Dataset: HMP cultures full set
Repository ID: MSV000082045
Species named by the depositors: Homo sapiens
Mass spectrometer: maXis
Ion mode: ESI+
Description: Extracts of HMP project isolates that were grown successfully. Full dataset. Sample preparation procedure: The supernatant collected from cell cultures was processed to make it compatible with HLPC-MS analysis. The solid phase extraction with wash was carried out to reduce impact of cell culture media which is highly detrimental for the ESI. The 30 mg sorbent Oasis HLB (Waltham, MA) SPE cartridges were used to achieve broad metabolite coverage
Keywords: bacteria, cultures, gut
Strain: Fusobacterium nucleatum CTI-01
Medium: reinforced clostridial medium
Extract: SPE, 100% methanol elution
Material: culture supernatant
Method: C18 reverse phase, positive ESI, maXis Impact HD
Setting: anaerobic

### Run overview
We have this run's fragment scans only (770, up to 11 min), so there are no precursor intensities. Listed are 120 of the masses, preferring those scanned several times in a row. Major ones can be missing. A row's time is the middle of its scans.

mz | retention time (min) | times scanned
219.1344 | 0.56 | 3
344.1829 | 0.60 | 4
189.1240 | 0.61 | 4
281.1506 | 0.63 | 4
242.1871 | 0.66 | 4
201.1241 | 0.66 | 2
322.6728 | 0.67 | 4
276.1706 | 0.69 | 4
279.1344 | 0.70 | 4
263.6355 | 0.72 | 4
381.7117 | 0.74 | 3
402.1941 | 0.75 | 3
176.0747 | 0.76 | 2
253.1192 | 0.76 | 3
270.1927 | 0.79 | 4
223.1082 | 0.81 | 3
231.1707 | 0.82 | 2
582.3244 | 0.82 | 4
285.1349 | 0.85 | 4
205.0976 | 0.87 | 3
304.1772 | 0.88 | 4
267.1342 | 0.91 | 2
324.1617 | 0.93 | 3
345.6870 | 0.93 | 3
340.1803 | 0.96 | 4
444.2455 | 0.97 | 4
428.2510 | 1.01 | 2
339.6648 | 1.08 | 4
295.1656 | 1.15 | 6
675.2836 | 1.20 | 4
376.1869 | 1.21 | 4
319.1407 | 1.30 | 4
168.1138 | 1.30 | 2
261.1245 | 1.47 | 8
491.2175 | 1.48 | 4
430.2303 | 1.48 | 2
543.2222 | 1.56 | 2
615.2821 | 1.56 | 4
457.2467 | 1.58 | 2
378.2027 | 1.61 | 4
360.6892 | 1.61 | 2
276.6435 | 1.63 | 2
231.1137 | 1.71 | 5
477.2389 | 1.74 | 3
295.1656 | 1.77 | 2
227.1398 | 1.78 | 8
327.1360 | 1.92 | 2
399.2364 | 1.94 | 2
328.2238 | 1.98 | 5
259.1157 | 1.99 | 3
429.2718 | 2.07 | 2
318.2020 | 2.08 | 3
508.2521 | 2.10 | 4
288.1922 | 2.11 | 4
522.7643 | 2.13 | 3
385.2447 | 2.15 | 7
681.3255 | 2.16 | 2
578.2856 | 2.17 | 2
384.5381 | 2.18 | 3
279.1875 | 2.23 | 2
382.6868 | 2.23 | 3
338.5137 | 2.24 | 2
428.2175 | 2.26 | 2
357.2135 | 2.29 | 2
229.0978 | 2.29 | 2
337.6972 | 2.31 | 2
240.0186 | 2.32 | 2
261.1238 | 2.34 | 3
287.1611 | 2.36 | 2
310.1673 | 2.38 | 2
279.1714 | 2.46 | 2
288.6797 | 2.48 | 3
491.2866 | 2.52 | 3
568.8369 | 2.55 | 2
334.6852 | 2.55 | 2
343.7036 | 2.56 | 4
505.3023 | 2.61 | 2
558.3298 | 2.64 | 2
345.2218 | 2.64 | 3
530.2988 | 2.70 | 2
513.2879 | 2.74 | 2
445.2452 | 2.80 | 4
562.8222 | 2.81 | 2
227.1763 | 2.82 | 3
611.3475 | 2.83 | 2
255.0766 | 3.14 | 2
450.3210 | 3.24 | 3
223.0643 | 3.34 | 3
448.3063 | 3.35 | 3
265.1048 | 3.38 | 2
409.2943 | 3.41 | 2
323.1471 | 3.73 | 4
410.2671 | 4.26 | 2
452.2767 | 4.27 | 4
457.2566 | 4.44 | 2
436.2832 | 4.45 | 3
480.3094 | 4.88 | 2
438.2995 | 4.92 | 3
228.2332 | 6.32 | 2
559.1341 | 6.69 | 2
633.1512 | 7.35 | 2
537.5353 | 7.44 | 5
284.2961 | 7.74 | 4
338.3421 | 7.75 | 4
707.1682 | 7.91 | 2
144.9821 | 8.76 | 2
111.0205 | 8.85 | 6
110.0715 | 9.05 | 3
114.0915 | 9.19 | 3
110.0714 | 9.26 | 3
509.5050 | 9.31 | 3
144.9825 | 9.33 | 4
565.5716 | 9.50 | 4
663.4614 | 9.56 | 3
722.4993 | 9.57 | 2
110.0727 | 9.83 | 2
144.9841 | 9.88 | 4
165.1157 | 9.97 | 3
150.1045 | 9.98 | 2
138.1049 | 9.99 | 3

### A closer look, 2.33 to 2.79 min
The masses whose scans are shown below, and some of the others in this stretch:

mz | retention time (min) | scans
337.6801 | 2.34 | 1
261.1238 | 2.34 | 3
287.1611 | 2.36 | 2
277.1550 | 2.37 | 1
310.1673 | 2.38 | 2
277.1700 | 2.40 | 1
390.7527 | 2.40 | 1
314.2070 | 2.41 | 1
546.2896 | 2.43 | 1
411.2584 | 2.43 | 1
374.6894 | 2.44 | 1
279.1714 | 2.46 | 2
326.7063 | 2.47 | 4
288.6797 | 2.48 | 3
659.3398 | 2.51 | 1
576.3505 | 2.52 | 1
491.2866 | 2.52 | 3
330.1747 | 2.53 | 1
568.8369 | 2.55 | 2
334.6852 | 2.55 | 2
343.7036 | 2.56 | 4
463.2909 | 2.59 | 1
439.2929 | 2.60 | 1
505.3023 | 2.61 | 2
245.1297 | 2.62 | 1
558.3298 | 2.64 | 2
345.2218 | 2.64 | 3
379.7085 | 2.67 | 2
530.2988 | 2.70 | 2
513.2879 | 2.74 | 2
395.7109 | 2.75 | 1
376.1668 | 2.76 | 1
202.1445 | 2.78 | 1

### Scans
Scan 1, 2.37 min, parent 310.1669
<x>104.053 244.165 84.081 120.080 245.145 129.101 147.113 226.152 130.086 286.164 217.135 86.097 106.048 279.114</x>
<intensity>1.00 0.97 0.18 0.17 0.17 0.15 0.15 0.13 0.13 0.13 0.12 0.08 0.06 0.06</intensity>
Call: Low-mass fragments fit 86.097 C5H12N+, 84.081 C5H10N+. Possible markers: 84.081 (lysine or pipecolate immonium).

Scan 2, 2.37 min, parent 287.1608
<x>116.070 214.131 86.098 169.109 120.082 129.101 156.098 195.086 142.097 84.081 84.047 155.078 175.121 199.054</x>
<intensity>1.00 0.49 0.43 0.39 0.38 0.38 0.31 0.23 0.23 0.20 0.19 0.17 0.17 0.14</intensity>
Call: Precursor loses C8H13NO5 to 84.081. Low-mass fragments fit 120.082 C8H10N+, 116.070 C5H10NO2+, 84.081 C5H10N+. Possible markers: 120.082 (phenylalanine immonium), 84.081 (lysine or pipecolate immonium).

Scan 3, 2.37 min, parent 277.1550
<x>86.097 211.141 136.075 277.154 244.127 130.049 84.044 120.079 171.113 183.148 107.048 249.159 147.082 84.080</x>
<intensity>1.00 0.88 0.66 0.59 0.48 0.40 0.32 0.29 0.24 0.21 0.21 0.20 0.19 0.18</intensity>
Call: Precursor loses CO to 249.159. Assigned ions: 136.075 C8H10NO+, 130.049 C5H8NO3+, 86.097 C5H12N+. [M+H]+ of C15H20N2O3; a weak lead is Cyclo(Tyr-Leu), CC(C)CC1NC(=O)C(Cc2ccc(O)cc2)NC1=O or something close to it.
Candidates for C15H20N2O3 [M+H]+, with the chance of each:
Cyclo(Tyr-Leu), CC(C)CC1NC(=O)C(Cc2ccc(O)cc2)NC1=O 42%
CCC(C)C1NC(=O)C(Cc2ccc(O)cc2)NC1=O 11%
other 47%

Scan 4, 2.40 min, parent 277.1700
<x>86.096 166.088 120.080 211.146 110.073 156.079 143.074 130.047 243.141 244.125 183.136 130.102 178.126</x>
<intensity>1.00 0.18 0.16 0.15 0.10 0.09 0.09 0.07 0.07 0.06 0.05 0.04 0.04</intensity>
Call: Peaks explained: 120.080 C8H10N+, 86.096 C5H12N+. Best ion formula, uncertain: C19H21N2+.

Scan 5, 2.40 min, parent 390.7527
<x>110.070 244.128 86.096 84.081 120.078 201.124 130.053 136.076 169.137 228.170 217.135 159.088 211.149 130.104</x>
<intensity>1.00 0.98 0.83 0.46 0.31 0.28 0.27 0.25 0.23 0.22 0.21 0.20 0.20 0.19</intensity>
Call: Low-mass fragments fit 136.076 C8H10NO+, 86.096 C5H12N+, 84.081 C5H10N+. Possible markers: 136.076 (tyrosine immonium), 86.096 (leucine or isoleucine immonium), 84.081 (lysine or pipecolate immonium).

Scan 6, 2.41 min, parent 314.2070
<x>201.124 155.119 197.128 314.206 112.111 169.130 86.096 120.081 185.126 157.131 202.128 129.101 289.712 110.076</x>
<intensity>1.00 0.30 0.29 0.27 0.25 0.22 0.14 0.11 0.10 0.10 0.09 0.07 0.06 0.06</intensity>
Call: Ion formula C15H28N3O4+; adduct and structure open. Class: Carboxylic acids and derivatives. This scan alone may not settle the call.

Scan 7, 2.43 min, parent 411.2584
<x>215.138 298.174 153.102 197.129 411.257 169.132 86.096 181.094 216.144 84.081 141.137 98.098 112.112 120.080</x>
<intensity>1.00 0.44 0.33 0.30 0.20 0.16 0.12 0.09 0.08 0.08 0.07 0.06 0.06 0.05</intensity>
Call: Fragments: 215.138 C10H19N2O3+, 197.129 C10H17N2O2+, 181.094 C4H13N4O4+, 153.102 C8H13N2O+, 86.096 C5H12N+, 84.081 C5H10N+. Likely formula C20H34N4O5 ([M+H]+, ion C20H35N4O5+).

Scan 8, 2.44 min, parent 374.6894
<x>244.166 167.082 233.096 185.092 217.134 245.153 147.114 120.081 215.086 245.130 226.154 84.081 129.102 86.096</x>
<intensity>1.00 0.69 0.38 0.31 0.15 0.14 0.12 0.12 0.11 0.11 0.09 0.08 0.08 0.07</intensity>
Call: Low-mass fragments fit 120.081 C8H10N+, 86.096 C5H12N+, 84.081 C5H10N+.

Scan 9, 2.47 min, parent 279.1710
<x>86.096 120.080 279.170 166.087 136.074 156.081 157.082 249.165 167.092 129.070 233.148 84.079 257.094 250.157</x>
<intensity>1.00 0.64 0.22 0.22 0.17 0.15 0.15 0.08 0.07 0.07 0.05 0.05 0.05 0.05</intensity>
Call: Fragments: 120.080 C8H10N+, 86.096 C5H12N+. [M+H]+ of C15H22N2O3; a weak lead is H-Ile-Phe, CCC(C)C(N)C(=O)NC(Cc1ccccc1)C(=O)O or something close to it. Class: Carboxylic acids and derivatives.
Candidates for C15H22N2O3 [M+H]+, with the chance of each:
H-Ile-Phe, CCC(C)C(N)C(=O)NC(Cc1ccccc1)C(=O)O 31%
H-Leu-Phe-OH, CC(C)CC(N)C(=O)NC(Cc1ccccc1)C(=O)O 16%
other 53%

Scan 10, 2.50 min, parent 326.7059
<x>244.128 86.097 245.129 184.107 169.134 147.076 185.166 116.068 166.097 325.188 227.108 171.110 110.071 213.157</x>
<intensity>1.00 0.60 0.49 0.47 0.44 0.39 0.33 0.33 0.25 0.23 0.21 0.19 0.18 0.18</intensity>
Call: Low-mass fragments fit 86.097 C5H12N+. Possible markers: 86.097 (leucine or isoleucine immonium).

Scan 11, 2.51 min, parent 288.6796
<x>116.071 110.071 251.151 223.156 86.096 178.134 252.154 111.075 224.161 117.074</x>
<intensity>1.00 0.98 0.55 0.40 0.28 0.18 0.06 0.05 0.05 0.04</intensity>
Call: Low-mass fragments fit 86.096 C5H12N+. Possible markers: 86.096 (leucine or isoleucine immonium).

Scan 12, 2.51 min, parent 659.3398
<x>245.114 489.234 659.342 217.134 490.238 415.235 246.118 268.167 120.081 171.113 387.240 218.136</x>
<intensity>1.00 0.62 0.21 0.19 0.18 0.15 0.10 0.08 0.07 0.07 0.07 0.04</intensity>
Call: [M+H]+ of C32H46N6O9; probably CC(NC(=O)C(N)C(C)C)C(=O)N1CCCC1C(=O)NC(Cc1ccccc1)C(=O)N1CCCC1C(=O)NC(CCC(=O)O)C(=O)O or a near isomer. Class: Carboxylic acids and derivatives.

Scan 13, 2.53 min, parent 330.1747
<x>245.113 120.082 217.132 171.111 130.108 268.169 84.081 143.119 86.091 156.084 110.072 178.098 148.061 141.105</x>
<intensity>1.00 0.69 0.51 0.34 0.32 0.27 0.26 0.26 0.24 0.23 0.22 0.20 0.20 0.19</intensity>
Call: Low-mass fragments fit 143.119 C7H15N2O+, 120.082 C8H10N+, 84.081 C5H10N+. Possible markers: 120.082 (phenylalanine immonium), 84.081 (lysine or pipecolate immonium).

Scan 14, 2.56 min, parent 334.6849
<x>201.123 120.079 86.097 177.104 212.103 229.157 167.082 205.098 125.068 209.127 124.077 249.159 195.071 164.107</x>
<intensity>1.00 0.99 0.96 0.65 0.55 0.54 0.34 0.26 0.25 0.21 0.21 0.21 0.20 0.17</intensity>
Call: Low-mass fragments fit 124.077 C7H10NO+, 86.097 C5H12N+. Possible markers: 86.097 (leucine or isoleucine immonium).

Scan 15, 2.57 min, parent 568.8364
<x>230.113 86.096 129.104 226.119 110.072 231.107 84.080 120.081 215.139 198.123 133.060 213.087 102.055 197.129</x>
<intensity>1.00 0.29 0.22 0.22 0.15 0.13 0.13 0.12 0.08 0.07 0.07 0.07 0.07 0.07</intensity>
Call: Low-mass fragments fit 120.081 C8H10N+, 102.055 C4H8NO2+, 86.096 C5H12N+, 84.080 C5H10N+. Possible markers: 86.096 (leucine or isoleucine immonium).

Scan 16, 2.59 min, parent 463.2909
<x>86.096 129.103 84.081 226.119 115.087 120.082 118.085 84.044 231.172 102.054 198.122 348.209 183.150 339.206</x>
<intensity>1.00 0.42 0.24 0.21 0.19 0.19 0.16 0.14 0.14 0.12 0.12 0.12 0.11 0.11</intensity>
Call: Low-mass fragments fit 120.082 C8H10N+, 115.087 C5H11N2O+, 86.096 C5H12N+, 84.081 C5H10N+. Possible markers: 120.082 (phenylalanine immonium), 86.096 (leucine or isoleucine immonium), 84.081 (lysine or pipecolate immonium). Ranked ion formulas (unconfirmed): C24H39N4O5+, score 0.08.

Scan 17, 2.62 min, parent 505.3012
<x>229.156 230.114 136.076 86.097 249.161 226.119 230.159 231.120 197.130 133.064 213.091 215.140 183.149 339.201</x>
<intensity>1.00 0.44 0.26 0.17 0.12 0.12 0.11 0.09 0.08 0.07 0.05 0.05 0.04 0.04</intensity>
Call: Fragments: 230.114 C9H16N3O4+, 229.156 C11H21N2O3+. Likely formula C26H40N4O6 ([M+H]+, ion C26H41N4O6+).

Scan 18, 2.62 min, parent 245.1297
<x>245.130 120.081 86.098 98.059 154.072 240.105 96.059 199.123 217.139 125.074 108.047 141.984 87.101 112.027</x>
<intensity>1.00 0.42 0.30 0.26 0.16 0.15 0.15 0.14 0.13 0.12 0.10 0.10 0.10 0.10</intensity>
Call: Precursor loses CH2O2 to 199.123. Likely formula C14H16N2O2 ([M+H]+, ion C14H17N2O2+). Class: Carboxylic acids and derivatives.
Candidates for C14H16N2O2 [M+H]+, with the chance of each:
cyclo(L-Phe-D-Pro), O=C1NC(Cc2ccccc2)C(=O)N2CCCC12 34%
other 66%

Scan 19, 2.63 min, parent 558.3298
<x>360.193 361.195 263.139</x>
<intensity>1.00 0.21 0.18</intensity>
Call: Fragment formulas: 360.193 C19H26N3O4+, 263.139 C14H19N2O3+. [M+H]+ of C29H43N5O6; probably CC(C)C(N)C(=O)NC(C(=O)N1CCCC1C(=O)N1CCCC1C(=O)NC(Cc1ccccc1)C(=O)O)C(C)C or a near isomer. Class: Polypeptides.

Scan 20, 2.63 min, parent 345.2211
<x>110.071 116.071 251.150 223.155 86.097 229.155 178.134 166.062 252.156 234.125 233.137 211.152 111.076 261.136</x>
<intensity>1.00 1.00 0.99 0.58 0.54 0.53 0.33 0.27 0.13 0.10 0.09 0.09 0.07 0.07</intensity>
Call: Probably not a sample metabolite as such: magnesium adduct ion, MgC13H34N2O5Na+.

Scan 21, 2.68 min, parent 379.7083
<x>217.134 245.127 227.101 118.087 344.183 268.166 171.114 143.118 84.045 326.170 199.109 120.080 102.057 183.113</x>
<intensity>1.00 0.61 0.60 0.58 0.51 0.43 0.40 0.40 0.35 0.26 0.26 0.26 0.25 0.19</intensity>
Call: Low-mass fragments fit 120.080 C8H10N+, 118.087 C5H12NO2+, 84.045 C4H6NO+. Possible markers: 120.080 (phenylalanine immonium), 84.045 (glutamate or glutamine fragment).

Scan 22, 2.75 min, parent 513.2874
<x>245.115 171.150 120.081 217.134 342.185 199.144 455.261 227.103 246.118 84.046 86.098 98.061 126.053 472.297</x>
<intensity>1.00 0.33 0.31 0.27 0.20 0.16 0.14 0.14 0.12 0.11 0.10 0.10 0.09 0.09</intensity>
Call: Low-mass fragments fit 171.150 C9H19N2O+, 120.081 C8H10N+, 98.061 C5H8NO+. Possible markers: 120.081 (phenylalanine immonium).

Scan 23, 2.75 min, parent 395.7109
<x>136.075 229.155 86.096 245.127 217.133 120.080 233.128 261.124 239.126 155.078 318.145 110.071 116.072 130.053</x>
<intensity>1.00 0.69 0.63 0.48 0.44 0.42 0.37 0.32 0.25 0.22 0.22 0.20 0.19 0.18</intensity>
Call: Low-mass fragments fit 86.096 C5H12N+. Possible markers: 86.096 (leucine or isoleucine immonium).

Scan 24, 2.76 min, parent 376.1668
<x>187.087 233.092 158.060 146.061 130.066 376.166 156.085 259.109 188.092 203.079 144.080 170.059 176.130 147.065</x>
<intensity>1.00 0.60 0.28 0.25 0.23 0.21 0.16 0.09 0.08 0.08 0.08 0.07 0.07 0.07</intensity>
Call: Fragments: 233.092 C12H13N2O3+, 187.087 C11H11N2O+, 158.060 C10H8NO+. Likely formula C22H21N3O3 ([M+H]+, ion C22H22N3O3+).

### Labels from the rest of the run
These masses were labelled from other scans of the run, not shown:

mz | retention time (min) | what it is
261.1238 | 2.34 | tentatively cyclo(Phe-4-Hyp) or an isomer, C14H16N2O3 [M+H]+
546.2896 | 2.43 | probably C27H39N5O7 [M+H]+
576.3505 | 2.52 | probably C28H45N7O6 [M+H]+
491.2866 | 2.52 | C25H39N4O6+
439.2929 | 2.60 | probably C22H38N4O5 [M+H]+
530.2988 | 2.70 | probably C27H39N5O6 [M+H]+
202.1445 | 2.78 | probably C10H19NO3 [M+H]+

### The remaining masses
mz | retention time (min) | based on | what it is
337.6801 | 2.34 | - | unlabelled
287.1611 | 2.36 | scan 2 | unlabelled
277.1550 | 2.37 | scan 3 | tentatively Cyclo(Tyr-Leu) or an isomer, C15H20N2O3 [M+H]+
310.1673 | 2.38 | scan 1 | unlabelled
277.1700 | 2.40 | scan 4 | tentatively C19H21N2+
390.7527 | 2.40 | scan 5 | unlabelled
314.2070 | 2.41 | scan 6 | probably C15H28N3O4+
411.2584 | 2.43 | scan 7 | probably C20H34N4O5 [M+H]+
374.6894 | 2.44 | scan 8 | unlabelled
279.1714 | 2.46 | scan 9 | tentatively H-Ile-Phe or an isomer, C15H22N2O3 [M+H]+
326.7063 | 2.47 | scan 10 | unlabelled
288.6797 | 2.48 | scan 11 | unlabelled
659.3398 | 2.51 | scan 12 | likely CC(NC(=O)C(N)C(C)C)C(=O)N1CCCC1C(=O)NC(Cc1ccccc1)C(=O)N1CCCC1C(=O)NC(CCC(=O)O)C(=O)O or an isomer, C32H46N6O9 [M+H]+
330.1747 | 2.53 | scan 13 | unlabelled
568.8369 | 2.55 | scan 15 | unlabelled
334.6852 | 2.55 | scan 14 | unlabelled
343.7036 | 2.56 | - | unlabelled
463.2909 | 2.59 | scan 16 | unlabelled
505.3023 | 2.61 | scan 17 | probably C26H40N4O6 [M+H]+
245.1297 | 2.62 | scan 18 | probably C14H16N2O2 [M+H]+
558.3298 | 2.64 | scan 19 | likely CC(C)C(N)C(=O)NC(C(=O)N1CCCC1C(=O)N1CCCC1C(=O)NC(Cc1ccccc1)C(=O)O)C(C)C or an isomer, C29H43N5O6 [M+H]+
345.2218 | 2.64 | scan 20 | probably a magnesium adduct ion
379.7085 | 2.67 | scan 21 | unlabelled
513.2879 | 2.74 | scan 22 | unlabelled
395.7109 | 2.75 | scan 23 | unlabelled
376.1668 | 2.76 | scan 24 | probably C22H21N3O3 [M+H]+